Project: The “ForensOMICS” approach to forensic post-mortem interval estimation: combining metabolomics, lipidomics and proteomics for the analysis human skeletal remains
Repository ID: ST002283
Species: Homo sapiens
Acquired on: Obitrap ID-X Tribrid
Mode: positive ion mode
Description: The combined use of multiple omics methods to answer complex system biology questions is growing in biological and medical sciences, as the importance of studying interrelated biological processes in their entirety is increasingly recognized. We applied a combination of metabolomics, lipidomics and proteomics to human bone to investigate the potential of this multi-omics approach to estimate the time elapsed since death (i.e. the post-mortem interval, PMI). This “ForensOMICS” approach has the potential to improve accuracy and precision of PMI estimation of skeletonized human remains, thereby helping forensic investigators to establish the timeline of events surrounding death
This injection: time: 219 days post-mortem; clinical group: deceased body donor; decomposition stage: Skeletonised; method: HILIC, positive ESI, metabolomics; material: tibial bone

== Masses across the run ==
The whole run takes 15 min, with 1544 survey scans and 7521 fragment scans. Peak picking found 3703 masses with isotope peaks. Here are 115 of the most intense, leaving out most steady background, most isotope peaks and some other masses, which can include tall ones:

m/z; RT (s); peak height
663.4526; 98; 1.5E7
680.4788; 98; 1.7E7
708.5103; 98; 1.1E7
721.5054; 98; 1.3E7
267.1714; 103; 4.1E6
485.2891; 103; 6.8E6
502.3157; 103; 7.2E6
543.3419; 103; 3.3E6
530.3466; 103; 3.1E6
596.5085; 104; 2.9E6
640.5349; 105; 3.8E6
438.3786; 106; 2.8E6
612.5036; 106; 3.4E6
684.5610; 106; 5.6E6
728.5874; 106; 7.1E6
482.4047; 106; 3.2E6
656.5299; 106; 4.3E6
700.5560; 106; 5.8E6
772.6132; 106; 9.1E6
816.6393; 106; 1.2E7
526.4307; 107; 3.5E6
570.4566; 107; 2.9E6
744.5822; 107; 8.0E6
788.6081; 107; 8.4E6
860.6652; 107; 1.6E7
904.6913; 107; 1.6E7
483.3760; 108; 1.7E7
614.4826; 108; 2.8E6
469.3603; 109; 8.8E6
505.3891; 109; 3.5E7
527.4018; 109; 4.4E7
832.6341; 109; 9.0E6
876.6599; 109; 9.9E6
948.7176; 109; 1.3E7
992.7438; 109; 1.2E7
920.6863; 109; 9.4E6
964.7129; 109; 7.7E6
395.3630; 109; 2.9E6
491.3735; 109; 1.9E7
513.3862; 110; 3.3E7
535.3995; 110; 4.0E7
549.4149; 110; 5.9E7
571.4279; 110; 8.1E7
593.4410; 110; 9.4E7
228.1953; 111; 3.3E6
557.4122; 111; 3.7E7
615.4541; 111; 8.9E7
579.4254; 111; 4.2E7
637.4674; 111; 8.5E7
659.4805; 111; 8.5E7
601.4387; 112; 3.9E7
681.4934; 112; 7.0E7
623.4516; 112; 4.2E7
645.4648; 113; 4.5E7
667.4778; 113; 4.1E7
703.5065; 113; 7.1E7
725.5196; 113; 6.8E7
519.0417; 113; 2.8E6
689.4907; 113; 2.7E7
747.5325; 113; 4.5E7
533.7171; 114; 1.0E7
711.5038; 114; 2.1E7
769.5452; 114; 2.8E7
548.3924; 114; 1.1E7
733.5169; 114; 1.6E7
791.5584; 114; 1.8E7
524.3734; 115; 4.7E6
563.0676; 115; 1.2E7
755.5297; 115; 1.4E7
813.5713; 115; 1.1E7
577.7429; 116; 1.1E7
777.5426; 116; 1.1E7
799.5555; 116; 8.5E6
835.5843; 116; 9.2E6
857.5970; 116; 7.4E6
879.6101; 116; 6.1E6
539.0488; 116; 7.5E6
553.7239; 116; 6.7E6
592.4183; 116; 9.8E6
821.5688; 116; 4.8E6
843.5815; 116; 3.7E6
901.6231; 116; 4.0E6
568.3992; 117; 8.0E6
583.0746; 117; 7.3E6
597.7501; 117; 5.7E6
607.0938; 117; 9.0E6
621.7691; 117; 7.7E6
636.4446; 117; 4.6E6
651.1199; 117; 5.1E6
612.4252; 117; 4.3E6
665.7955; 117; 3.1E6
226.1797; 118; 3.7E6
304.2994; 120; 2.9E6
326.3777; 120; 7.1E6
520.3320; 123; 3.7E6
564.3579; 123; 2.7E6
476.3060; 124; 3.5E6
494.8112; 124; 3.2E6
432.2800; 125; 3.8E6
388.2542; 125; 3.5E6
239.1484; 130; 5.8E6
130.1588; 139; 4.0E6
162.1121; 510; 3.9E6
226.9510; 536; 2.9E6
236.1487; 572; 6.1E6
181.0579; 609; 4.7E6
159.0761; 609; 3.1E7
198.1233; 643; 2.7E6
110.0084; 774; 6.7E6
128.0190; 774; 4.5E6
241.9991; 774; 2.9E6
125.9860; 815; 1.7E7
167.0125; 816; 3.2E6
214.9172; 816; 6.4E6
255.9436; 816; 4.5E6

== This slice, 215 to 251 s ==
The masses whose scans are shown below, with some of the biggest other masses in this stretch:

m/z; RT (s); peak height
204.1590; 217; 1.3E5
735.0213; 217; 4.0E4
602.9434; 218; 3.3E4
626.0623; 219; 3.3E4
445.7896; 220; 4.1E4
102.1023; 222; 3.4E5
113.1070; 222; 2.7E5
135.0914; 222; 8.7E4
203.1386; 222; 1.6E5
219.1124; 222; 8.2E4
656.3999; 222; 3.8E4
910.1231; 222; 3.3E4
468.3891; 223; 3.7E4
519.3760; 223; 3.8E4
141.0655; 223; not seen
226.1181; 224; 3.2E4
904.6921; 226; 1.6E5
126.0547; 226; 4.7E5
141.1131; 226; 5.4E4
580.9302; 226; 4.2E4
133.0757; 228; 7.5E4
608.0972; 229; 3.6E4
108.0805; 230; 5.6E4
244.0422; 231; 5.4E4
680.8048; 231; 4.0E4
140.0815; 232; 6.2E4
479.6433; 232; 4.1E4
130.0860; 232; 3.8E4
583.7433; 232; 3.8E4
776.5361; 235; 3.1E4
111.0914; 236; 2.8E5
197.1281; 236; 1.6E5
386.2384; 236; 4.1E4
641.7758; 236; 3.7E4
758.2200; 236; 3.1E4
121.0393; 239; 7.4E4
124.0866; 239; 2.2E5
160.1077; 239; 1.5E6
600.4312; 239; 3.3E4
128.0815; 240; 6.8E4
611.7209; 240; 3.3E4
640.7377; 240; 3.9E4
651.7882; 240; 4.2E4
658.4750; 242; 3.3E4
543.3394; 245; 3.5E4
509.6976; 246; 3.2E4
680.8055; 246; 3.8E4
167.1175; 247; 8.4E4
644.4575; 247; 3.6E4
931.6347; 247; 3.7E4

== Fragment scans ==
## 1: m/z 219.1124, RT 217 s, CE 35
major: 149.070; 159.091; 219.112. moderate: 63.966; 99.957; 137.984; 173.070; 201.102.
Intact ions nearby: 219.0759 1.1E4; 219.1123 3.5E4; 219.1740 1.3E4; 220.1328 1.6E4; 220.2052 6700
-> Ion C12H15N2O2+, likely [M+H]+ of C12H14N2O2; structure open.
Peaks:
- 149.070 = C8H9N2O+ loss of C4H6O
- 159.091 = C10H11N2+ loss of C2H4O2
- 173.070 = C10H9N2O+ loss of C2H6O
- 201.102 = C12H13N2O+ loss of H2O
- 219.112 = C12H15N2O2+ (precursor)

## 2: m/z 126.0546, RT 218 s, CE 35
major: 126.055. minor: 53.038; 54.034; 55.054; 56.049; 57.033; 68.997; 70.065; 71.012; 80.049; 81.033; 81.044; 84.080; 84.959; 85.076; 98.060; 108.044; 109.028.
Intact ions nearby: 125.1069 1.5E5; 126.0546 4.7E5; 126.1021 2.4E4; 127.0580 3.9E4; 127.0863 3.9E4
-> The ion is C6H8NO2+.
Peaks:
- 53.038 = C4H5+ loss of C2H3NO2
- 54.034 = C3H4N+ loss of C3H4O2
- 55.054 = C4H7+ loss of C2HNO2
- 56.049 = C3H6N+ loss of C3H2O2
- 57.033 = C3H5O+ loss of C3H3NO
- 68.997 = C3HO2+ loss of C3H7N
- 70.065 = C4H8N+ loss of C2O2
- 71.012 = C3H3O2+ loss of C3H5N
- 80.049 = C5H6N+ loss of CH2O2
- 81.033 = C5H5O+ loss of CH3NO
- 98.060 = C5H8NO+ loss of CO
- 108.044 = C6H6NO+ loss of H2O
- 109.028 = C6H5O2+ loss of NH3
- 126.055 = C6H8NO2+ (precursor)

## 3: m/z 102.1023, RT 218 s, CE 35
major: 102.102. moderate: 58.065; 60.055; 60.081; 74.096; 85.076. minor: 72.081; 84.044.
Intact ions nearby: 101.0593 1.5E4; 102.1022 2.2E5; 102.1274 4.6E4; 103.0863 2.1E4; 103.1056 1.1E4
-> Tentatively 2-propylguanidine, CCCN=C(N)N (C4H11N3, [M+H]+). Likely class: Organonitrogen compounds.
Candidates for C4H11N3 [M+H]+, with the chance of each:
- 2-propylguanidine, CCCN=C(N)N (0.52)
- not listed (0.48)
Peaks:
- 58.065 = C3H8N+ loss of CH4N2
- 60.081 = C3H10N+ loss of CH2N2
- 85.076 = C4H9N2+ loss of NH3
- 102.102 = C4H12N3+ (precursor)

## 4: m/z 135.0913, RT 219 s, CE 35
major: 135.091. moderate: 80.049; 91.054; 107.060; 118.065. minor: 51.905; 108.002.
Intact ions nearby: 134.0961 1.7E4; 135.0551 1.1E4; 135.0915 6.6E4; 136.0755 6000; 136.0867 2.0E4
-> Ion C8H11N2+, likely [M+H]+ of C8H10N2; structure open.
Peaks:
- 80.049 = C5H6N+ loss of C3H5N
- 91.054 = C7H7+ loss of CH4N2
- 107.060 = C6H7N2+ loss of C2H4
- 118.065 = C8H8N+ loss of NH3
- 135.091 = C8H11N2+ (precursor)

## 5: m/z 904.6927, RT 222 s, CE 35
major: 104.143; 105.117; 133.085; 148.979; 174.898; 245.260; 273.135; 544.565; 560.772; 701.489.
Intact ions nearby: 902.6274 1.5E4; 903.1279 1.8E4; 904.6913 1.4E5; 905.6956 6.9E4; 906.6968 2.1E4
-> Best ion formula, uncertain: C46H98NO15+. A better scan would help confirm this. Some main peaks are unassigned, so the spectrum may be mixed.

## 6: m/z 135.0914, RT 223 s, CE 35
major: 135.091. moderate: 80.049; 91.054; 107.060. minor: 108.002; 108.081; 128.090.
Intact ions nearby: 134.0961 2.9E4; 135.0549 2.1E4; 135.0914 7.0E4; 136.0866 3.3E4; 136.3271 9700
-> The ion is C8H11N2+.
Peaks:
- 80.049 = C5H6N+ loss of C3H5N
- 91.054 = C7H7+ loss of CH4N2
- 107.060 = C6H7N2+ loss of C2H4
- 108.081 = C7H10N+ loss of HCN
- 135.091 = C8H11N2+ (precursor)

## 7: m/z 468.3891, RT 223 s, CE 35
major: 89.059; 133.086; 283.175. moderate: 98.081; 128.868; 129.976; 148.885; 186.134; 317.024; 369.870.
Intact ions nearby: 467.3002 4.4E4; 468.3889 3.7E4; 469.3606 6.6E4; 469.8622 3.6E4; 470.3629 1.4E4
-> Ion C24H54NO7+, likely [M+NH4]+ of C24H50O7; structure open.
Candidates for C24H50O7 [M+NH4]+, with the chance of each:
- Hexaethylene glycol monododecyl ether, CCCCCCCCCCCCOCCOCCOCCOCCOCCOCCO (0.42)
- not listed (0.58)
Peaks:
- 283.175 = C12H27O7+

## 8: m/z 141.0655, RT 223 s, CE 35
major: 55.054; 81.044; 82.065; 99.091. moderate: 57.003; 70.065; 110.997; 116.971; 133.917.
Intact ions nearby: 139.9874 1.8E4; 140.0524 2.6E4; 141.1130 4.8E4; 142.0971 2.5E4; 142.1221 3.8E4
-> Ion C6H9N2O2+, likely [M+H]+ of C6H8N2O2; structure open.
Candidates for C6H8N2O2 [M+H]+, with the chance of each:
- imidazole propionate, O=C(O)CCc1c[nH]cn1 (0.09)
- CC(=O)OCn1cccn1 (in silico) (0.05)
- 4,5,6,7-tetrahydro-1H-oxadiazolo[3,4-a]pyridin-8-ium-3-one, [O-]c1on[n+]2c1CCCC2 (0.03)
- not listed (0.83)
Peaks:
- 55.054 = C4H7+ loss of C2H2N2O2
- 70.065 = C4H8N+ loss of C2HNO2
- 81.044 = C4H5N2+ loss of C2H4O2
- 82.065 = C5H8N+ loss of CHNO2

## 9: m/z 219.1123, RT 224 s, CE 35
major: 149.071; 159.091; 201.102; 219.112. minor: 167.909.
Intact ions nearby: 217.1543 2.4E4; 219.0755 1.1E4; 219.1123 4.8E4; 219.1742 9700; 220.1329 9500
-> Ion C12H15N2O2+, likely [M+H]+ of C12H14N2O2; structure open.
Peaks:
- 149.071 = C8H9N2O+ loss of C4H6O
- 159.091 = C10H11N2+ loss of C2H4O2
- 201.102 = C12H13N2O+ loss of H2O
- 219.112 = C12H15N2O2+ (precursor)

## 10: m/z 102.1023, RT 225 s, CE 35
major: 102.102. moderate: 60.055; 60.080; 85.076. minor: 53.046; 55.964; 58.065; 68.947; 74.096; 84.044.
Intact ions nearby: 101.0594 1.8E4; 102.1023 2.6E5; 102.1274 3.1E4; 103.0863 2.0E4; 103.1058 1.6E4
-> Ion C4H12N3+, likely [M+H]+ of C4H11N3; structure open. Likely class: Organonitrogen compounds.
Candidates for C4H11N3 [M+H]+, with the chance of each:
- 2-propylguanidine, CCCN=C(N)N (0.29)
- not listed (0.71)
Peaks:
- 58.065 = C3H8N+ loss of CH4N2
- 60.080 = C3H10N+ loss of CH2N2
- 85.076 = C4H9N2+ loss of NH3
- 102.102 = C4H12N3+ (precursor)

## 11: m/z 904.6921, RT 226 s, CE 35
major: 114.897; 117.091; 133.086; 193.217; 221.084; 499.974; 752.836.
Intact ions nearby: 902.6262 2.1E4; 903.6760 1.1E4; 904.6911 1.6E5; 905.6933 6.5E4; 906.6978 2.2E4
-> Best ion formula, uncertain: C46H98NO15+. A better scan would help confirm this. Some main peaks are unassigned, so the spectrum may be mixed.

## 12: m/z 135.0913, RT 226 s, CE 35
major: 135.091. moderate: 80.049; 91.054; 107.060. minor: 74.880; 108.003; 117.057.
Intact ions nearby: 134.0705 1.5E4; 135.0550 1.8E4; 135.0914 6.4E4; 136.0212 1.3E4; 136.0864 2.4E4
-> The ion is C8H11N2+.
Peaks:
- 80.049 = C5H6N+ loss of C3H5N
- 91.054 = C7H7+ loss of CH4N2
- 107.060 = C6H7N2+ loss of C2H4
- 117.057 = C8H7N+•
- 135.091 = C8H11N2+ (precursor)

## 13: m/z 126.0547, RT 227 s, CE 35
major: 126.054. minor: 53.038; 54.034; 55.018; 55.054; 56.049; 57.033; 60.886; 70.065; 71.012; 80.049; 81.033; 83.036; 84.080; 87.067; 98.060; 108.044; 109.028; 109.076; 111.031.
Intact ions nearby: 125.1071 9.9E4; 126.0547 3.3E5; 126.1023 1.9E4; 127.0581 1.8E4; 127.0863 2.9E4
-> Ion C6H8NO2+, likely [M+H]+ of C6H7NO2; structure open.
Candidates for C6H7NO2 [M+H]+, with the chance of each:
- 2-methyl-4H-1,4-oxazepin-5-one, CC1=CNC(=O)C=CO1 (0.06)
- Cc1occc(=O)c1N (in silico) (0.04)
- Cc1c(N)occc1=O (in silico) (0.03)
- not listed (0.87)
Peaks:
- 53.038 = C4H5+ loss of C2H3NO2
- 54.034 = C3H4N+ loss of C3H4O2
- 55.018 = C3H3O+ loss of C3H5NO
- 55.054 = C4H7+ loss of C2HNO2
- 56.049 = C3H6N+ loss of C3H2O2
- 57.033 = C3H5O+ loss of C3H3NO
- 70.065 = C4H8N+ loss of C2O2
- 71.012 = C3H3O2+ loss of C3H5N
- 80.049 = C5H6N+ loss of CH2O2
- 81.033 = C5H5O+ loss of CH3NO
- 98.060 = C5H8NO+ loss of CO
- 108.044 = C6H6NO+ loss of H2O
- 109.028 = C6H5O2+ loss of NH3
- 111.031 = C5H5NO2+•
- 126.054 = C6H8NO2+ (precursor)

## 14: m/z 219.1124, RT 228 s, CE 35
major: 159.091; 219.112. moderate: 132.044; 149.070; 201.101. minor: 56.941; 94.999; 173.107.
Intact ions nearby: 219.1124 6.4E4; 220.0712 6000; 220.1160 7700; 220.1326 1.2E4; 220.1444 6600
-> Ion C12H15N2O2+, likely [M+H]+ of C12H14N2O2; structure open.
Peaks:
- 94.999 = C4HNO2+•
- 132.044 = C8H6NO+ loss of C4H9NO
- 149.070 = C8H9N2O+ loss of C4H6O
- 159.091 = C10H11N2+ loss of C2H4O2
- 173.107 = C11H13N2+ loss of CH2O2
- 201.101 = C12H13N2O+ loss of H2O
- 219.112 = C12H15N2O2+ (precursor)

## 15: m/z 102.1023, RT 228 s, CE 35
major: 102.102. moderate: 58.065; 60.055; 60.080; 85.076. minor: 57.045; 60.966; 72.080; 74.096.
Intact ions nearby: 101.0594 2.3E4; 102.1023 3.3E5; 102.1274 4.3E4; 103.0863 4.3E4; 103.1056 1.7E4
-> Tentatively 2-propylguanidine, CCCN=C(N)N (C4H11N3, [M+H]+). Likely class: Organonitrogen compounds.
Candidates for C4H11N3 [M+H]+, with the chance of each:
- 2-propylguanidine, CCCN=C(N)N (0.53)
- not listed (0.47)
Peaks:
- 57.045 = C2H5N2+ loss of C2H7N
- 58.065 = C3H8N+ loss of CH4N2
- 60.080 = C3H10N+ loss of CH2N2
- 85.076 = C4H9N2+ loss of NH3
- 102.102 = C4H12N3+ (precursor)

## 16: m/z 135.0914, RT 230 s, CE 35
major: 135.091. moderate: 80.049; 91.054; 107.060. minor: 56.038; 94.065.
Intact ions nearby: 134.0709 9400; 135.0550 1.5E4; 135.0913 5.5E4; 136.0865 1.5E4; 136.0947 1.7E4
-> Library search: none. No formula scored well. Neutral losses: C2H4 to 107.060.

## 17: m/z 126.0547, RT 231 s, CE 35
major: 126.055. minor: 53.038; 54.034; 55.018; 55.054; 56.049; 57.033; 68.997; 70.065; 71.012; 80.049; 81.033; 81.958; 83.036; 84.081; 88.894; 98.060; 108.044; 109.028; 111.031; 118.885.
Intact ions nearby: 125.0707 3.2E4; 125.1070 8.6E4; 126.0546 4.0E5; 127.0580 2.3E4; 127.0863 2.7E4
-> Ion C6H8NO2+, likely [M+H]+ of C6H7NO2; structure open.
Candidates for C6H7NO2 [M+H]+, with the chance of each:
- 2-methyl-4H-1,4-oxazepin-5-one, CC1=CNC(=O)C=CO1 (0.06)
- Cc1occc(=O)c1N (in silico) (0.04)
- Cc1c(N)occc1=O (in silico) (0.03)
- not listed (0.87)
Peaks:
- 53.038 = C4H5+ loss of C2H3NO2
- 54.034 = C3H4N+ loss of C3H4O2
- 55.018 = C3H3O+ loss of C3H5NO
- 55.054 = C4H7+ loss of C2HNO2
- 56.049 = C3H6N+ loss of C3H2O2
- 57.033 = C3H5O+ loss of C3H3NO
- 68.997 = C3HO2+ loss of C3H7N
- 70.065 = C4H8N+ loss of C2O2
- 71.012 = C3H3O2+ loss of C3H5N
- 80.049 = C5H6N+ loss of CH2O2
- 81.033 = C5H5O+ loss of CH3NO
- 98.060 = C5H8NO+ loss of CO
- 108.044 = C6H6NO+ loss of H2O
- 109.028 = C6H5O2+ loss of NH3
- 111.031 = C5H5NO2+•
- 126.055 = C6H8NO2+ (precursor)

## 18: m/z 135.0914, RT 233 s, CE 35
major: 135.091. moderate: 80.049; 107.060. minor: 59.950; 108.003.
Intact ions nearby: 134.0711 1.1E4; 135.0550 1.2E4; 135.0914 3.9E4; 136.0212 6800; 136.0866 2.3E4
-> The ion is C8H11N2+.
Peaks:
- 80.049 = C5H6N+ loss of C3H5N
- 107.060 = C6H7N2+ loss of C2H4
- 135.091 = C8H11N2+ (precursor)

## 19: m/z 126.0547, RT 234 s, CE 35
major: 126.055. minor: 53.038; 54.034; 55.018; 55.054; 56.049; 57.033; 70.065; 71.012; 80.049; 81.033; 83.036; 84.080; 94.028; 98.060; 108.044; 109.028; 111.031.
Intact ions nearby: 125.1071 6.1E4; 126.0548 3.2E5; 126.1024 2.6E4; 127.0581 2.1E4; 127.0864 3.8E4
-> Ion C6H8NO2+, likely [M+H]+ of C6H7NO2; structure open.
Candidates for C6H7NO2 [M+H]+, with the chance of each:
- 2-methyl-4H-1,4-oxazepin-5-one, CC1=CNC(=O)C=CO1 (0.06)
- Cc1occc(=O)c1N (in silico) (0.04)
- Cc1c(N)occc1=O (in silico) (0.03)
- not listed (0.87)
Peaks:
- 53.038 = C4H5+ loss of C2H3NO2
- 54.034 = C3H4N+ loss of C3H4O2
- 55.018 = C3H3O+ loss of C3H5NO
- 55.054 = C4H7+ loss of C2HNO2
- 56.049 = C3H6N+ loss of C3H2O2
- 57.033 = C3H5O+ loss of C3H3NO
- 70.065 = C4H8N+ loss of C2O2
- 71.012 = C3H3O2+ loss of C3H5N
- 80.049 = C5H6N+ loss of CH2O2
- 81.033 = C5H5O+ loss of CH3NO
- 94.028 = C5H4NO+ loss of CH4O
- 98.060 = C5H8NO+ loss of CO
- 108.044 = C6H6NO+ loss of H2O
- 109.028 = C6H5O2+ loss of NH3
- 111.031 = C5H5NO2+•
- 126.055 = C6H8NO2+ (precursor)

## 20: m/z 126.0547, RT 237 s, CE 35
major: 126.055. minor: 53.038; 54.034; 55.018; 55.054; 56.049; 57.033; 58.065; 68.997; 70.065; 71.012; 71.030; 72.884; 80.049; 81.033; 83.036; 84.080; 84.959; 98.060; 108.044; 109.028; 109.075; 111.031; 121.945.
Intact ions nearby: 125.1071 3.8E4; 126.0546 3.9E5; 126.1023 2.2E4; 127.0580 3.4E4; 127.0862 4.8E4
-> Ion C6H8NO2+, likely [M+H]+ of C6H7NO2; structure open.
Candidates for C6H7NO2 [M+H]+, with the chance of each:
- 2-methyl-4H-1,4-oxazepin-5-one, CC1=CNC(=O)C=CO1 (0.06)
- Cc1occc(=O)c1N (in silico) (0.04)
- Cc1c(N)occc1=O (in silico) (0.03)
- not listed (0.87)
Peaks:
- 53.038 = C4H5+ loss of C2H3NO2
- 54.034 = C3H4N+ loss of C3H4O2
- 55.018 = C3H3O+ loss of C3H5NO
- 55.054 = C4H7+ loss of C2HNO2
- 56.049 = C3H6N+ loss of C3H2O2
- 57.033 = C3H5O+ loss of C3H3NO
- 68.997 = C3HO2+ loss of C3H7N
- 70.065 = C4H8N+ loss of C2O2
- 71.012 = C3H3O2+ loss of C3H5N
- 80.049 = C5H6N+ loss of CH2O2
- 81.033 = C5H5O+ loss of CH3NO
- 98.060 = C5H8NO+ loss of CO
- 108.044 = C6H6NO+ loss of H2O
- 109.028 = C6H5O2+ loss of NH3
- 111.031 = C5H5NO2+•
- 126.055 = C6H8NO2+ (precursor)

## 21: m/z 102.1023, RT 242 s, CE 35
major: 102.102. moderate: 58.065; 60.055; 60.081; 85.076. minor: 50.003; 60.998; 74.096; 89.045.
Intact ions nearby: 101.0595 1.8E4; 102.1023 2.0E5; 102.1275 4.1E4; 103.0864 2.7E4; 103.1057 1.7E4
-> Ion C4H12N3+, likely [M+H]+ of C4H11N3; structure open. Likely class: Organonitrogen compounds.
Candidates for C4H11N3 [M+H]+, with the chance of each:
- 2-propylguanidine, CCCN=C(N)N (0.29)
- not listed (0.71)
Peaks:
- 58.065 = C3H8N+ loss of CH4N2
- 60.081 = C3H10N+ loss of CH2N2
- 85.076 = C4H9N2+ loss of NH3
- 102.102 = C4H12N3+ (precursor)

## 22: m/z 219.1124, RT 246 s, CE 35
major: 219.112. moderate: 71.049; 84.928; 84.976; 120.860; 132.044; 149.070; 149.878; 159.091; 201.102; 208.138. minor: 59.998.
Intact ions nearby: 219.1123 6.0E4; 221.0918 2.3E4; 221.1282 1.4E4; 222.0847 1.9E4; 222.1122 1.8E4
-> The ion is C12H15N2O2+.
Peaks:
- 71.049 = C4H7O+
- 132.044 = C8H6NO+ loss of C4H9NO
- 149.070 = C8H9N2O+ loss of C4H6O
- 159.091 = C10H11N2+ loss of C2H4O2
- 201.102 = C12H13N2O+ loss of H2O
- 219.112 = C12H15N2O2+ (precursor)

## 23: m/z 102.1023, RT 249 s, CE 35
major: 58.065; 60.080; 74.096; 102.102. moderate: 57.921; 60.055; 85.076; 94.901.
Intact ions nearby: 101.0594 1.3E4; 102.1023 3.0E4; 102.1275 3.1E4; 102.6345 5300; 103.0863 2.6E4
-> Ion C4H12N3+, likely [M+H]+ of C4H11N3; structure open. Likely class: Organonitrogen compounds.
Candidates for C4H11N3 [M+H]+, with the chance of each:
- 2-propylguanidine, CCCN=C(N)N (0.08)
- N-amino-N'-propylmethanimidamide, CCCN=CNN (0.04)
- not listed (0.88)
Peaks:
- 58.065 = C3H8N+ loss of CH4N2
- 60.080 = C3H10N+ loss of CH2N2
- 85.076 = C4H9N2+ loss of NH3
- 102.102 = C4H12N3+ (precursor)

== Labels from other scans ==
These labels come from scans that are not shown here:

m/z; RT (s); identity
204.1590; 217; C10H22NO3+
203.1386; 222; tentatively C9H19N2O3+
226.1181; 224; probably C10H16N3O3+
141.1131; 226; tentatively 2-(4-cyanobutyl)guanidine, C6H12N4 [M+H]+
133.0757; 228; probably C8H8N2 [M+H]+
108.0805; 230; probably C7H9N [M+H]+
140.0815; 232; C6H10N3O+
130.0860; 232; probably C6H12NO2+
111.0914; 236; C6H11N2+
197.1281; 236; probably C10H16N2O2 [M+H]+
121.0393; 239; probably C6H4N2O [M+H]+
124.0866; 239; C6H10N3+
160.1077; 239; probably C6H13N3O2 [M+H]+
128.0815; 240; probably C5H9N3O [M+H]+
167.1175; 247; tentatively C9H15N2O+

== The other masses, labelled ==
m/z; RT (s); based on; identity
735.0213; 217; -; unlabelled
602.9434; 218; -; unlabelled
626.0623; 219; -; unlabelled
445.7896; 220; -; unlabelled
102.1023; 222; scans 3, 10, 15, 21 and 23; tentatively 2-propylguanidine, C4H11N3 [M+H]+
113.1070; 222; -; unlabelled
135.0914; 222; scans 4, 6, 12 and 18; probably C8H10N2 [M+H]+
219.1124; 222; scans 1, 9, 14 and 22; probably C12H14N2O2 [M+H]+
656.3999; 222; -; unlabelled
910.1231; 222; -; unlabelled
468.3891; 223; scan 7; probably C24H50O7 [M+NH4]+
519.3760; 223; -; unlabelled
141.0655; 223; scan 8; probably C6H8N2O2 [M+H]+ (not in the survey scan, so doubtful)
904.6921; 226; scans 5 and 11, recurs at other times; tentatively C46H98NO15+ (the spectrum may be mixed) (perhaps background, or a peak's tail)
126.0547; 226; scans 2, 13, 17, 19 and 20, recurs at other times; probably C6H7NO2 [M+H]+ (perhaps background, or a peak's tail)
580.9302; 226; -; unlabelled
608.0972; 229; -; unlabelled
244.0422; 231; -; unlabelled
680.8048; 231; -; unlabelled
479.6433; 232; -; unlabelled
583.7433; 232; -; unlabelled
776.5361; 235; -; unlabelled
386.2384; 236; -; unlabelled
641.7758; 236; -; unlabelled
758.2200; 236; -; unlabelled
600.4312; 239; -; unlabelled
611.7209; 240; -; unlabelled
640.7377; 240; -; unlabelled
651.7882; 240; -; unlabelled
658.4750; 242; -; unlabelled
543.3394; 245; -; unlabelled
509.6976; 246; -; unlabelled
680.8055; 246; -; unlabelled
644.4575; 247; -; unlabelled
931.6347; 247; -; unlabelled